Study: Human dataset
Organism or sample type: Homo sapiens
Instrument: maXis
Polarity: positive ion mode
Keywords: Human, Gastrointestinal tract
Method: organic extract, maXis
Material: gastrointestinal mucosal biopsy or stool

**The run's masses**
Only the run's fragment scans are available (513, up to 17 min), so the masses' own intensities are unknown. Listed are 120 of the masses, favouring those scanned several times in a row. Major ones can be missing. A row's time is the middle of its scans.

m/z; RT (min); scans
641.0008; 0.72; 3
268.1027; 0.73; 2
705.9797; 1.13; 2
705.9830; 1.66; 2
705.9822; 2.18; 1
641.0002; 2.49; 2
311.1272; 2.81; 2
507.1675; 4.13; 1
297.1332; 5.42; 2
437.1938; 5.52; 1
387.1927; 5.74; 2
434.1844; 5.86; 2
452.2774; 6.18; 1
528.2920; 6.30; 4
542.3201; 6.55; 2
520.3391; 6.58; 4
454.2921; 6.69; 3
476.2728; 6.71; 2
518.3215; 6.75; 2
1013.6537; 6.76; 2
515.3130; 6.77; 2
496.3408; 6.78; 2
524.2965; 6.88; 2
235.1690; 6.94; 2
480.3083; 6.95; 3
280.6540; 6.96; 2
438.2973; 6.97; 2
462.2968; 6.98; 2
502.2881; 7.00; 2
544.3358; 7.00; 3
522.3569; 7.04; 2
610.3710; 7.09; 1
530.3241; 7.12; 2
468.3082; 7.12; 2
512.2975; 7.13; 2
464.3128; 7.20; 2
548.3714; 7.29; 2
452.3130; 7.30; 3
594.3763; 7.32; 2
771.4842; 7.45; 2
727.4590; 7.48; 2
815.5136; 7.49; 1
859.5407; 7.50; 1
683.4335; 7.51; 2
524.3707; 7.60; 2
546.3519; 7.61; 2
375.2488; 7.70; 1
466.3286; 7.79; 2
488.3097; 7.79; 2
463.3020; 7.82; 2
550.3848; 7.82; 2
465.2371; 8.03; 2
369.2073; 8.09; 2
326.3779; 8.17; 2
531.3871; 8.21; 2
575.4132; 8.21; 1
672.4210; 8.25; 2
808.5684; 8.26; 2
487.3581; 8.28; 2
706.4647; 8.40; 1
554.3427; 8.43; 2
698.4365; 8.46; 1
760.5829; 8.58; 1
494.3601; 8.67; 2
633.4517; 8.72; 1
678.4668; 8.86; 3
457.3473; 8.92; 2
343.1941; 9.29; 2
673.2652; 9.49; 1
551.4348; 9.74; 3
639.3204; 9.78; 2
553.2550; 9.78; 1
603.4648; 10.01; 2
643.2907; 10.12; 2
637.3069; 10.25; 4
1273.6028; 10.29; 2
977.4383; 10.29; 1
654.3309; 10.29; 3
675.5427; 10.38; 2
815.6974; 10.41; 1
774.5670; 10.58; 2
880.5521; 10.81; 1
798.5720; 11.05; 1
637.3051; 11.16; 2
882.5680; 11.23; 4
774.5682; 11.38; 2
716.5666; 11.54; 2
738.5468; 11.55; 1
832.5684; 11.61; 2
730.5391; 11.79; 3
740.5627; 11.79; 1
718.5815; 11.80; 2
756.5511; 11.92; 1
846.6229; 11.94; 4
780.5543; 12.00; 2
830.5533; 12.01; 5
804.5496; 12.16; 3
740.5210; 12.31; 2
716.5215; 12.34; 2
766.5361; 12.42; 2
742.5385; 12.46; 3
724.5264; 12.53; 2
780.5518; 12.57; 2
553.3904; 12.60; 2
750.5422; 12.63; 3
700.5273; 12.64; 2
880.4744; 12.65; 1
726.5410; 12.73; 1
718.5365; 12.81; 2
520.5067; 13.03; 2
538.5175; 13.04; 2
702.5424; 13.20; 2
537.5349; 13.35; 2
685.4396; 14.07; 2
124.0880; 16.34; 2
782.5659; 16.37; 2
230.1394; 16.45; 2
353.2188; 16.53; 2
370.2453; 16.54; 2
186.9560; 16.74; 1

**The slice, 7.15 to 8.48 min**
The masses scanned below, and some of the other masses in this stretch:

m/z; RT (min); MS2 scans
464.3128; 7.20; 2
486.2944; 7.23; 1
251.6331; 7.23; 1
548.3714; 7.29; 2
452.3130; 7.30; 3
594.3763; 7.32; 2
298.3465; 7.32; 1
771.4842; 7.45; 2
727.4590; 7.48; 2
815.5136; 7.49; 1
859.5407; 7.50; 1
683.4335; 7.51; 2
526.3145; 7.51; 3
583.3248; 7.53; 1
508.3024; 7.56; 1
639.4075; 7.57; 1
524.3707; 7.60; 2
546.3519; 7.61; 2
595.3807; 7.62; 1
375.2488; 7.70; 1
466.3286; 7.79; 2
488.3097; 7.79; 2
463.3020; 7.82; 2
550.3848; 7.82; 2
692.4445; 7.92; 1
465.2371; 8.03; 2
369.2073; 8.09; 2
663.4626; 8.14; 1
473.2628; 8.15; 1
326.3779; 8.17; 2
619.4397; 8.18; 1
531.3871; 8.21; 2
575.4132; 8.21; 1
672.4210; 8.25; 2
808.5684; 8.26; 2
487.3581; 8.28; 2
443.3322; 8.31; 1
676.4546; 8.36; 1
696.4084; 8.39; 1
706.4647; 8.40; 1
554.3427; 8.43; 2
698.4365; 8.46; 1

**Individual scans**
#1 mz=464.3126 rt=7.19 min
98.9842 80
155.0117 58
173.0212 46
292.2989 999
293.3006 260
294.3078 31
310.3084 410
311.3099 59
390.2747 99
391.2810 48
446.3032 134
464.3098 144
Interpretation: Level 3: C23H46NO6P | [M+H]+ | LPE O-18:2 or isomer. Compound class: ether lysophosphatidylethanolamine.
Peaks:
- 173.0212: C3H10O6P+
- 292.2989: C20H38N+
- 310.3084: C20H40NO+
- 390.2747: C20H41NO4P+
- 446.3032: C23H45NO5P+
- 464.3098: C23H47NO6P+ (precursor)

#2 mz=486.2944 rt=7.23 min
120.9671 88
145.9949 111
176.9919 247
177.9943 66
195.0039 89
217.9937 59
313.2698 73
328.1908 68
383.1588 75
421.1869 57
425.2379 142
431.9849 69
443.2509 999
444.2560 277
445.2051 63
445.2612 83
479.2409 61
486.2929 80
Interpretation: Appears at about the same time as scan 1, and the two masses fit one molecule, C23H46NO6P, as [M+H]+ there and [M+Na]+ here. A weak lead: LPE O-18:2, C23H46NO6P, [M+Na]+. (p = 0.61).
Peaks:
- 120.9671: C2H2O4P+
- 176.9919: C3H7NaO5P+
- 425.2379: C21H39NaO5P+
- 443.2509: C21H41NaO6P+
- 486.2929: C23H46NNaO6P+ (precursor)

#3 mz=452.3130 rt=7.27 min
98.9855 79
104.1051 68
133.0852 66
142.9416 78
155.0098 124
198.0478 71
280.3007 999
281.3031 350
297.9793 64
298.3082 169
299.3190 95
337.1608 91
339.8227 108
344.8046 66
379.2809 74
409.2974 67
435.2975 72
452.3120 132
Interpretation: A weak lead: LPE O-17:1, C22H46NO6P, [M+H]+. A better scan would help confirm this. (p = 0.51).
Peaks:
- 155.0098: C3H8O5P+
- 280.3007: C19H38N+
- 298.3082: C19H40NO+
- 452.3120: C22H47NO6P+ (precursor)

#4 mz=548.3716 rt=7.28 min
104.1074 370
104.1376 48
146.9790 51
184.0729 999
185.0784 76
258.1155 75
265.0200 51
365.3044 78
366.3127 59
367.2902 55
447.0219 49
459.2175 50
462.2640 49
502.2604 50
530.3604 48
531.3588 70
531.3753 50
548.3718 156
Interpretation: A weak lead: LPC 20:2, C28H54NO7P, [M+H]+. (p = 0.66).
Peaks:
- 104.1074: C5H14NO+
- 365.3044: C23H41O3+
- 462.2640: C22H41NO7P+
- 530.3604: C28H53NO6P+
- 548.3718: C28H55NO7P+ (precursor)

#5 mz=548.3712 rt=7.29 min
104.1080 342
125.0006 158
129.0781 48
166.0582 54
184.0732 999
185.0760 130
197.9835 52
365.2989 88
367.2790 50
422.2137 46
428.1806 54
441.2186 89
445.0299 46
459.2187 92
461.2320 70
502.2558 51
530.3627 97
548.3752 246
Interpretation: Lipid: LPC 20:2 (C28H54NO7P, [M+H]+). Double-bond position and branching are not determined.
Peaks:
- 104.1080: C5H14NO+
- 125.0006: C2H6O4P+
- 530.3627: C28H53NO6P+
- 548.3752: C28H55NO7P+ (precursor)

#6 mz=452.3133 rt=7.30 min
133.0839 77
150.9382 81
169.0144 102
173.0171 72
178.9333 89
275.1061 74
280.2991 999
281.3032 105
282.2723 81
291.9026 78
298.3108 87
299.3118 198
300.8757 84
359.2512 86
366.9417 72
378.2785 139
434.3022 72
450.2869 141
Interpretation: A weak lead: LPE O-17:1, C22H46NO6P, [M+H]+. A better scan would help confirm this. (p = 0.52).
Peaks:
- 280.2991: C19H38N+
- 298.3108: C19H40NO+
- 378.2785: C19H41NO4P+
- 434.3022: C22H45NO5P+

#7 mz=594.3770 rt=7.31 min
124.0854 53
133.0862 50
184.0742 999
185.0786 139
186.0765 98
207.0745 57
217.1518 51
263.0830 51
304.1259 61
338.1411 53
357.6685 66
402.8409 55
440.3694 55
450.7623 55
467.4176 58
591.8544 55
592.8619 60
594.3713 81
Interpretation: Likely formula C29H56NO9P ([M+H]+, ion C29H57NO9P+). A better scan would help confirm this. (p = 0.71).
Peaks:
- 133.0862: C6H13O3+
- 440.3694: C26H50NO4+
- 594.3713: C29H57NO9P+ (precursor)

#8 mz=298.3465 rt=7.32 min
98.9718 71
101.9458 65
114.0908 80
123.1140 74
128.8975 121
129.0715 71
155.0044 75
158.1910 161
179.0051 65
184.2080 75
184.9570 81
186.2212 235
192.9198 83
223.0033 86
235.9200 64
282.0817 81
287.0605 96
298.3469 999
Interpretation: Best ion formula, uncertain: C20H44N+.

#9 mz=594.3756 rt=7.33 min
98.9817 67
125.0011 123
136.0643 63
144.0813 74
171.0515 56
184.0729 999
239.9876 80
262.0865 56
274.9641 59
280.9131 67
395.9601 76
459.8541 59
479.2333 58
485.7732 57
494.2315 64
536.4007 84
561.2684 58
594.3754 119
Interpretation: Likely formula C29H56NO9P ([M+H]+, ion C29H57NO9P+). (p = 0.77). Likely class: Glycerophospholipids.
Peaks:
- 144.0813: C10H10N+
- 239.9876: C5H7NO8P+
- 594.3754: C29H57NO9P+ (precursor)

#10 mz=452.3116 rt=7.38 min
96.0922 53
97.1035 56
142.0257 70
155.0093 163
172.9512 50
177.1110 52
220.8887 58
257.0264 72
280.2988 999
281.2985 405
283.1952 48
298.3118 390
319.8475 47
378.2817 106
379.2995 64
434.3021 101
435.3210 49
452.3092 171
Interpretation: A weak lead: LPE O-17:1, C22H46NO6P, [M+H]+. (p = 0.56).
Peaks:
- 142.0257: C2H9NO4P+
- 155.0093: C3H8O5P+
- 280.2988: C19H38N+
- 298.3118: C19H40NO+
- 434.3021: C22H45NO5P+
- 452.3092: C22H47NO6P+ (precursor)

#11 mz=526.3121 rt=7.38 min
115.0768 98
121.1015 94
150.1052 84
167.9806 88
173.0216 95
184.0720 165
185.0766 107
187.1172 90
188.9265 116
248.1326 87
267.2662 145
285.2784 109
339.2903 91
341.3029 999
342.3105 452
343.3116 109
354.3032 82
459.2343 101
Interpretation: Probably LPS 18:0, C24H48NO9P, as [M+H]+. (p = 0.76).
Peaks:
- 121.1015: C9H13+
- 267.2662: C18H35O+
- 285.2784: C18H37O2+
- 339.2903: C21H39O3+
- 341.3029: C21H41O3+

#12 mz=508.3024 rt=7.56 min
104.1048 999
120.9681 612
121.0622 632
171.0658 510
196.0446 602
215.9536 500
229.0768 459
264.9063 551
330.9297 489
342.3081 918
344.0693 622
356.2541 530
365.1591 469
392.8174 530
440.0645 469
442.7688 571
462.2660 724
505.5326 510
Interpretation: Best ion formula, uncertain: C24H47NO8P+. This ion alone may not settle the call.

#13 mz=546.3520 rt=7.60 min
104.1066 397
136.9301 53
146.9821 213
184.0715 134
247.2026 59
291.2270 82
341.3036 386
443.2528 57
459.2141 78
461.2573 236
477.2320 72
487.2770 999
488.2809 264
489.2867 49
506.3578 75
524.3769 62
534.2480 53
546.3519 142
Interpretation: A weak lead: LPC 18:0, C26H54NO7P, [M+Na]+. (p = 0.68).
Peaks:
- 104.1066: C5H14NO+
- 146.9821: C2H5NaO4P+
- 247.2026: C15H28NaO+
- 291.2270: C17H32NaO2+
- 341.3036: C21H41O3+
- 443.2528: C21H41NaO6P+
- 487.2770: C23H45NaO7P+
- 546.3519: C26H54NNaO7P+ (precursor)

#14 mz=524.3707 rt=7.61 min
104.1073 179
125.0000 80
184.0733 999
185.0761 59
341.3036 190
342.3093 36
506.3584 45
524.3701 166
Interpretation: Appears at about the same time as scan 13, and the two masses fit one molecule, C26H54NO7P, as [M+Na]+ there and [M+H]+ here. Lipid: LPC 18:0 (C26H54NO7P, [M+H]+).
Peaks:
- 104.1073: C5H14NO+
- 125.0000: C2H6O4P+
- 341.3036: C21H41O3+
- 506.3584: C26H53NO6P+
- 524.3701: C26H55NO7P+ (precursor)

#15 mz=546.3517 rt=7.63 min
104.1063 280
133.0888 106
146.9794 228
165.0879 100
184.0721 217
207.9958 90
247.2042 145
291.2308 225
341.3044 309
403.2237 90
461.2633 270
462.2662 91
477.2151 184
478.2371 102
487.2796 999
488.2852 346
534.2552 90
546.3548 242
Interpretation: Comes out with scan 14, and the two masses fit one molecule, C26H54NO7P, as [M+H]+ there and [M+Na]+ here. Probably PC O-18:0, C26H54NO7P, as [M+Na]+. (p = 0.89).
Peaks:
- 104.1063: C5H14NO+
- 165.0879: C8H14NaO2+
- 341.3044: C21H41O3+
- 403.2237: C18H37NaO6P+
- 461.2633: C21H43NaO7P+
- 487.2796: C23H45NaO7P+
- 546.3548: C26H54NNaO7P+ (precursor)

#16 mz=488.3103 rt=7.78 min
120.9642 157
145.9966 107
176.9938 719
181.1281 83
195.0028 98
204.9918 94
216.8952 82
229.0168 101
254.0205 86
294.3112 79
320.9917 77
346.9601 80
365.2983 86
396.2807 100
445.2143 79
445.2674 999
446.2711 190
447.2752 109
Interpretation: A weak lead: LPE O-18:1, C23H48NO6P, [M+Na]+.

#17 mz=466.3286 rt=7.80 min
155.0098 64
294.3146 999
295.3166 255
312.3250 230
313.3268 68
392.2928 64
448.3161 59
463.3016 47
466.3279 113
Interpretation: Elutes with scan 16, and together they fit one molecule, C23H48NO6P, as [M+Na]+ there and [M+H]+ here. So this ion is probably C23H49NO6P+.
Peaks:
- 155.0098: C3H8O5P+
- 294.3146: C20H40N+
- 312.3250: C20H42NO+
- 392.2928: C20H43NO4P+
- 448.3161: C23H47NO5P+
- 466.3279: C23H49NO6P+ (precursor)
Chance of each structure for C23H48NO6P [M+H]+:
- CCCCCCCCC=CCCCCCCCCNCCOP(=O)(O)OCC(O)CO (in silico), p=0.09
- something else, p=0.91

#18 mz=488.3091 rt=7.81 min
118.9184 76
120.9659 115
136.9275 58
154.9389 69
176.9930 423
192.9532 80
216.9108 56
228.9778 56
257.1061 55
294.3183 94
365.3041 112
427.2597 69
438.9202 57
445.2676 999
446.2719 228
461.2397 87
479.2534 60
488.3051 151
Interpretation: Likely formula C23H48NO6P ([M+Na]+, ion C23H48NNaO6P+). (p = 0.78). Likely class: Glycerophospholipids.
Peaks:
- 427.2597: C21H41NaO5P+
- 445.2676: C21H43NaO6P+

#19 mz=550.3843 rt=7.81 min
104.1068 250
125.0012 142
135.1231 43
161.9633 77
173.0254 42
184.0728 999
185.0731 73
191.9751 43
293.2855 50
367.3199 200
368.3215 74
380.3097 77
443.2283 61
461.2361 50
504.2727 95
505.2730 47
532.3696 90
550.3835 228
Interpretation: [M+H]+ of LPC 20:1, C28H56NO7P (rule-based lipid annotation).
Peaks:
- 104.1068: C5H14NO+
- 293.2855: C20H37O+
- 367.3199: C23H43O3+
- 550.3835: C28H57NO7P+ (precursor)

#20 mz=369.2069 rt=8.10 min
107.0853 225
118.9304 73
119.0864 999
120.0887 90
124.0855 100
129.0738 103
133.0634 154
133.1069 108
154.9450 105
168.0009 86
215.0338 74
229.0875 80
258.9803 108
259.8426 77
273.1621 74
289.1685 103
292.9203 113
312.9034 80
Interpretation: Small ions: 119.0864 C9H11+, 107.0853 C8H11+.

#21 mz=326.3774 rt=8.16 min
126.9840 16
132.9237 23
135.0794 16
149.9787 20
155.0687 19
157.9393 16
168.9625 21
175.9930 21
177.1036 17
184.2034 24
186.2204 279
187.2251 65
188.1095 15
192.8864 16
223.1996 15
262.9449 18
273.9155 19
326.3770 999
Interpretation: [M]+ of C22H48N; a weak lead is Didecyl-dimethylammonium, CCCCCCCCCC[N+](C)(C)CCCCCCCCCC or something close to it. (p = 0.58). Likely class: Organonitrogen compounds.
Peaks:
- 186.2204: C12H28N+
- 326.3770: C22H48N+ (precursor)

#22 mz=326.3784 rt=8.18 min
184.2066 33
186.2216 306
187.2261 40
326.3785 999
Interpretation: [M]+ of C22H48N; probably Didecyl-dimethylammonium, CCCCCCCCCC[N+](C)(C)CCCCCCCCCC or a near isomer. (p = 0.75). Likely class: Organonitrogen compounds.
Peaks:
- 184.2066: C12H26N+
- 186.2216: C12H28N+
- 326.3785: C22H48N+ (precursor)

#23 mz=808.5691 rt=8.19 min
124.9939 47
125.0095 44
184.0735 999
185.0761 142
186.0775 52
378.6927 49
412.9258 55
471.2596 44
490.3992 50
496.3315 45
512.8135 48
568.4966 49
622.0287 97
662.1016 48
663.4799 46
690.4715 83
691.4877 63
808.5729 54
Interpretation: [M+H]+ of C42H82NO11P; a weak lead is CCCCCCCCCCCCCCCC(=O)OCC(COP(=O)([O-])OCC[N+](C)(C)C)OC(=O)CCCCCCCC1OOC(CCCCCCCC)O1 or something close to it. (p = 0.67). Likely class: Glycerophospholipids.
Peaks:
- 490.3992: C27H57NO4P+
- 663.4799: C39H67O8+
- 691.4877: C37H72O9P+
- 808.5729: C42H83NO11P+ (precursor)

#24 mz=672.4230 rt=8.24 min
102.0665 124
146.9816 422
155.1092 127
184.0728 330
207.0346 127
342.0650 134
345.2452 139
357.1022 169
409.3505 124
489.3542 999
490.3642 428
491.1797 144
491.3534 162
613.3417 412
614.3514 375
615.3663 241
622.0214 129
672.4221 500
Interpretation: Probably PC 25:1;O, C33H64NO9P, as [M+Na]+. (p = 0.78).
Peaks:
- 146.9816: C2H5NaO4P+
- 613.3417: C30H55NaO9P+
- 672.4221: C33H64NNaO9P+ (precursor)

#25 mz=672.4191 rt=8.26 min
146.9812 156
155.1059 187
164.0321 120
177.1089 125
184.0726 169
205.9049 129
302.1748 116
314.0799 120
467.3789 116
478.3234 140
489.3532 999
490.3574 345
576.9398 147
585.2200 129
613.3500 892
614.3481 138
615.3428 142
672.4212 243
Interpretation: Probably PC 25:1;O, C33H64NO9P, as [M+Na]+. (p = 0.85).
Peaks:
- 146.9812: C2H5NaO4P+
- 155.1059: C9H15O2+
- 164.0321: C6H7NNaO3+
- 302.1748: C18H24NO3+
- 478.3234: C22H50NNaO6P+
- 613.3500: C30H55NaO9P+
- 672.4212: C33H64NNaO9P+ (precursor)

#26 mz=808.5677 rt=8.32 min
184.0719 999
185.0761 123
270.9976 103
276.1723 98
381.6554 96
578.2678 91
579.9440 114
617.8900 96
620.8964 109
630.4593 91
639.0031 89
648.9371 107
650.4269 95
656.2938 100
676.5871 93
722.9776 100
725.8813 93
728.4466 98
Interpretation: Likely formula C42H82NO11P ([M+H]+, ion C42H83NO11P+). (p = 0.76). Likely class: Glycerophospholipids.
Peaks:
- 270.9976: C10H8O7P+
Chance of each structure:
- CCCCCCCCCCCCCCCC(=O)OCC(COP(=O)([O-])OCC[N+](C)(C)C)OC(=O)CCCCCCCC1OOC(CCCCCCCC)O1 as [M+H]+, p=0.44
- CCCCCCCCCCCCCCCC(=O)OCC(COP(=O)(O)OCC[N+](C)(C)C)OC(=O)CCCCCCCC1OOOC1CCCCCCCC as [M]+, p=0.04
- something else, p=0.52

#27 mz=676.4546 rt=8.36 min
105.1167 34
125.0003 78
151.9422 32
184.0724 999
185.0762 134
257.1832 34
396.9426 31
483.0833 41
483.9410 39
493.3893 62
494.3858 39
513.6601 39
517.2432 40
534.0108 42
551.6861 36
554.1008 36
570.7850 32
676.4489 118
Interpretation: Best ion formula, uncertain: C35H67NO9P+.
Peaks:
- 125.0003: C2H6O4P+
- 493.3893: C30H53O5+
- 676.4489: C35H67NO9P+ (precursor)

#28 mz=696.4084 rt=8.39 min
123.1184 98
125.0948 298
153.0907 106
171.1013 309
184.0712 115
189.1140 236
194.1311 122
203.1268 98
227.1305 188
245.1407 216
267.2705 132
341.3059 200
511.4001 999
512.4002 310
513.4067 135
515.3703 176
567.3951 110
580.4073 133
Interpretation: Tentative formulas, best first: C40H58NO9+, score 0.11.

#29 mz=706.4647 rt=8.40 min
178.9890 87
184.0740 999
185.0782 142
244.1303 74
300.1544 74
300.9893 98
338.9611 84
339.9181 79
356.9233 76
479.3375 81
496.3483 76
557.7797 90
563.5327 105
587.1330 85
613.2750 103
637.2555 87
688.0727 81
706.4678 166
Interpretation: Likely formula C36H68NO10P ([M+H]+, ion C36H69NO10P+). (p = 0.76). Likely class: Glycerophospholipids.
Peaks:
- 244.1303: C8H23NO5P+
- 300.1544: C11H27NO6P+
- 479.3375: C28H47O6+
- 706.4678: C36H69NO10P+ (precursor)

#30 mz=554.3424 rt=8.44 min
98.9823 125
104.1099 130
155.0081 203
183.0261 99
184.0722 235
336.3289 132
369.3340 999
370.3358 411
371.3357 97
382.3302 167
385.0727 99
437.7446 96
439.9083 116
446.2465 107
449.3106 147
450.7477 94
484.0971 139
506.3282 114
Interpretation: A weak lead: LPS 20:0, C26H52NO9P, [M+H]+. (p = 0.53).
Peaks:
- 369.3340: C23H45O3+
- 382.3302: C23H44NO3+
- 446.2465: C18H41NO9P+

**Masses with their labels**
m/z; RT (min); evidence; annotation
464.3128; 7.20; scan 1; tentatively LPE O-18:2 or an isomer, C23H46NO6P [M+H]+
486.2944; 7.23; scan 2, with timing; probably [M+Na]+ of the molecule that gives 464.3128 (tentatively LPE O-18:2 or an isomer)
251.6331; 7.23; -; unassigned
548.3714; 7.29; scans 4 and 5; LPC 20:2, C28H54NO7P [M+H]+
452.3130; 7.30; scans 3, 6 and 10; tentatively LPE O-17:1, C22H46NO6P [M+H]+
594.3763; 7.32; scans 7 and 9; probably C29H56NO9P [M+H]+
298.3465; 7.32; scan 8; tentatively C20H44N+
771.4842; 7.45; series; probably a PEG-type polymer or detergent, one of a series 44.026 Da apart in neutral mass
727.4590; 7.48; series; probably a PEG-type polymer or detergent, one of a series 44.026 Da apart in neutral mass
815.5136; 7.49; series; probably a PEG-type polymer or detergent, one of a series 44.026 Da apart in neutral mass
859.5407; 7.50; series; probably a PEG-type polymer or detergent, one of a series 44.026 Da apart in neutral mass
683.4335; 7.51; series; probably a PEG-type polymer or detergent, one of a series 44.026 Da apart in neutral mass
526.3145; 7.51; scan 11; likely LPS 18:0, C24H48NO9P [M+H]+
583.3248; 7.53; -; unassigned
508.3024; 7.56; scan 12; tentatively C24H47NO8P+
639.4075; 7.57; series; probably a PEG-type polymer or detergent, one of a series 44.026 Da apart in neutral mass
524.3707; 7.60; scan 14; LPC 18:0, C26H54NO7P [M+H]+
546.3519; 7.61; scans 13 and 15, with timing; probably [M+Na]+ of the molecule that gives 524.3707 (LPC 18:0)
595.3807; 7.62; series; probably a PEG-type polymer or detergent, one of a series 44.026 Da apart in neutral mass
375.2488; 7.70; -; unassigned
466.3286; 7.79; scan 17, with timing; probably [M+H]+ of the molecule that gives 488.3097 (tentatively LPE O-18:1)
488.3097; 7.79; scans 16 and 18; tentatively LPE O-18:1, C23H48NO6P [M+Na]+
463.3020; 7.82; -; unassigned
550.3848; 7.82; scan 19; LPC 20:1, C28H56NO7P [M+H]+
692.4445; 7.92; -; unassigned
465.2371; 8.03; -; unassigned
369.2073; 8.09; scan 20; unassigned
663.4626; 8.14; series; probably a PEG-type polymer or detergent, one of a series 44.026 Da apart in neutral mass
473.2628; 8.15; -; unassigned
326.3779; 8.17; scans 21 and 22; likely Didecyl-dimethylammonium or an isomer, C22H48N [M]+, usually a lab contaminant
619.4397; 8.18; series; probably a PEG-type polymer or detergent, one of a series 44.026 Da apart in neutral mass
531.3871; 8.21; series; probably a PEG-type polymer or detergent, one of a series 44.026 Da apart in neutral mass
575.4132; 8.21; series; probably a PEG-type polymer or detergent, one of a series 44.026 Da apart in neutral mass
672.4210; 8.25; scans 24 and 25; likely PC 25:1;O, C33H64NO9P [M+Na]+
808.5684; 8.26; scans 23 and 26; tentatively CCCCCCCCCCCCCCCC(=O)OCC(COP(=O)([O-])OCC[N+](C)(C)C)OC(=O)CCCCCCCC1OOC(CCCCCCCC)O1 or an isomer, C42H82NO11P [M+H]+
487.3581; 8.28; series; probably a PEG-type polymer or detergent, one of a series 44.026 Da apart in neutral mass
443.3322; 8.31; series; probably a PEG-type polymer or detergent, one of a series 44.026 Da apart in neutral mass
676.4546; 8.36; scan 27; tentatively C35H67NO9P+
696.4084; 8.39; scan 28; unassigned
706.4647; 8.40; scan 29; probably C36H68NO10P [M+H]+
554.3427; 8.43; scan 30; tentatively LPS 20:0, C26H52NO9P [M+H]+
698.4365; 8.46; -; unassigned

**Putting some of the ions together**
- At 7.20 min, 2 masses probably come from one molecule, tentatively LPE O-18:2 or an isomer (C23H46NO6P): 464.3128 [M+H]+ and 486.2944 [M+Na]+.
- At 7.60 min, 2 masses probably come from one molecule, LPC 18:0 (C26H54NO7P): 524.3707 [M+H]+ and 546.3519 [M+Na]+.
- At 7.79 min, 2 masses probably come from one molecule, tentatively LPE O-18:1 (C23H48NO6P): 488.3097 [M+Na]+ and 466.3286 [M+H]+.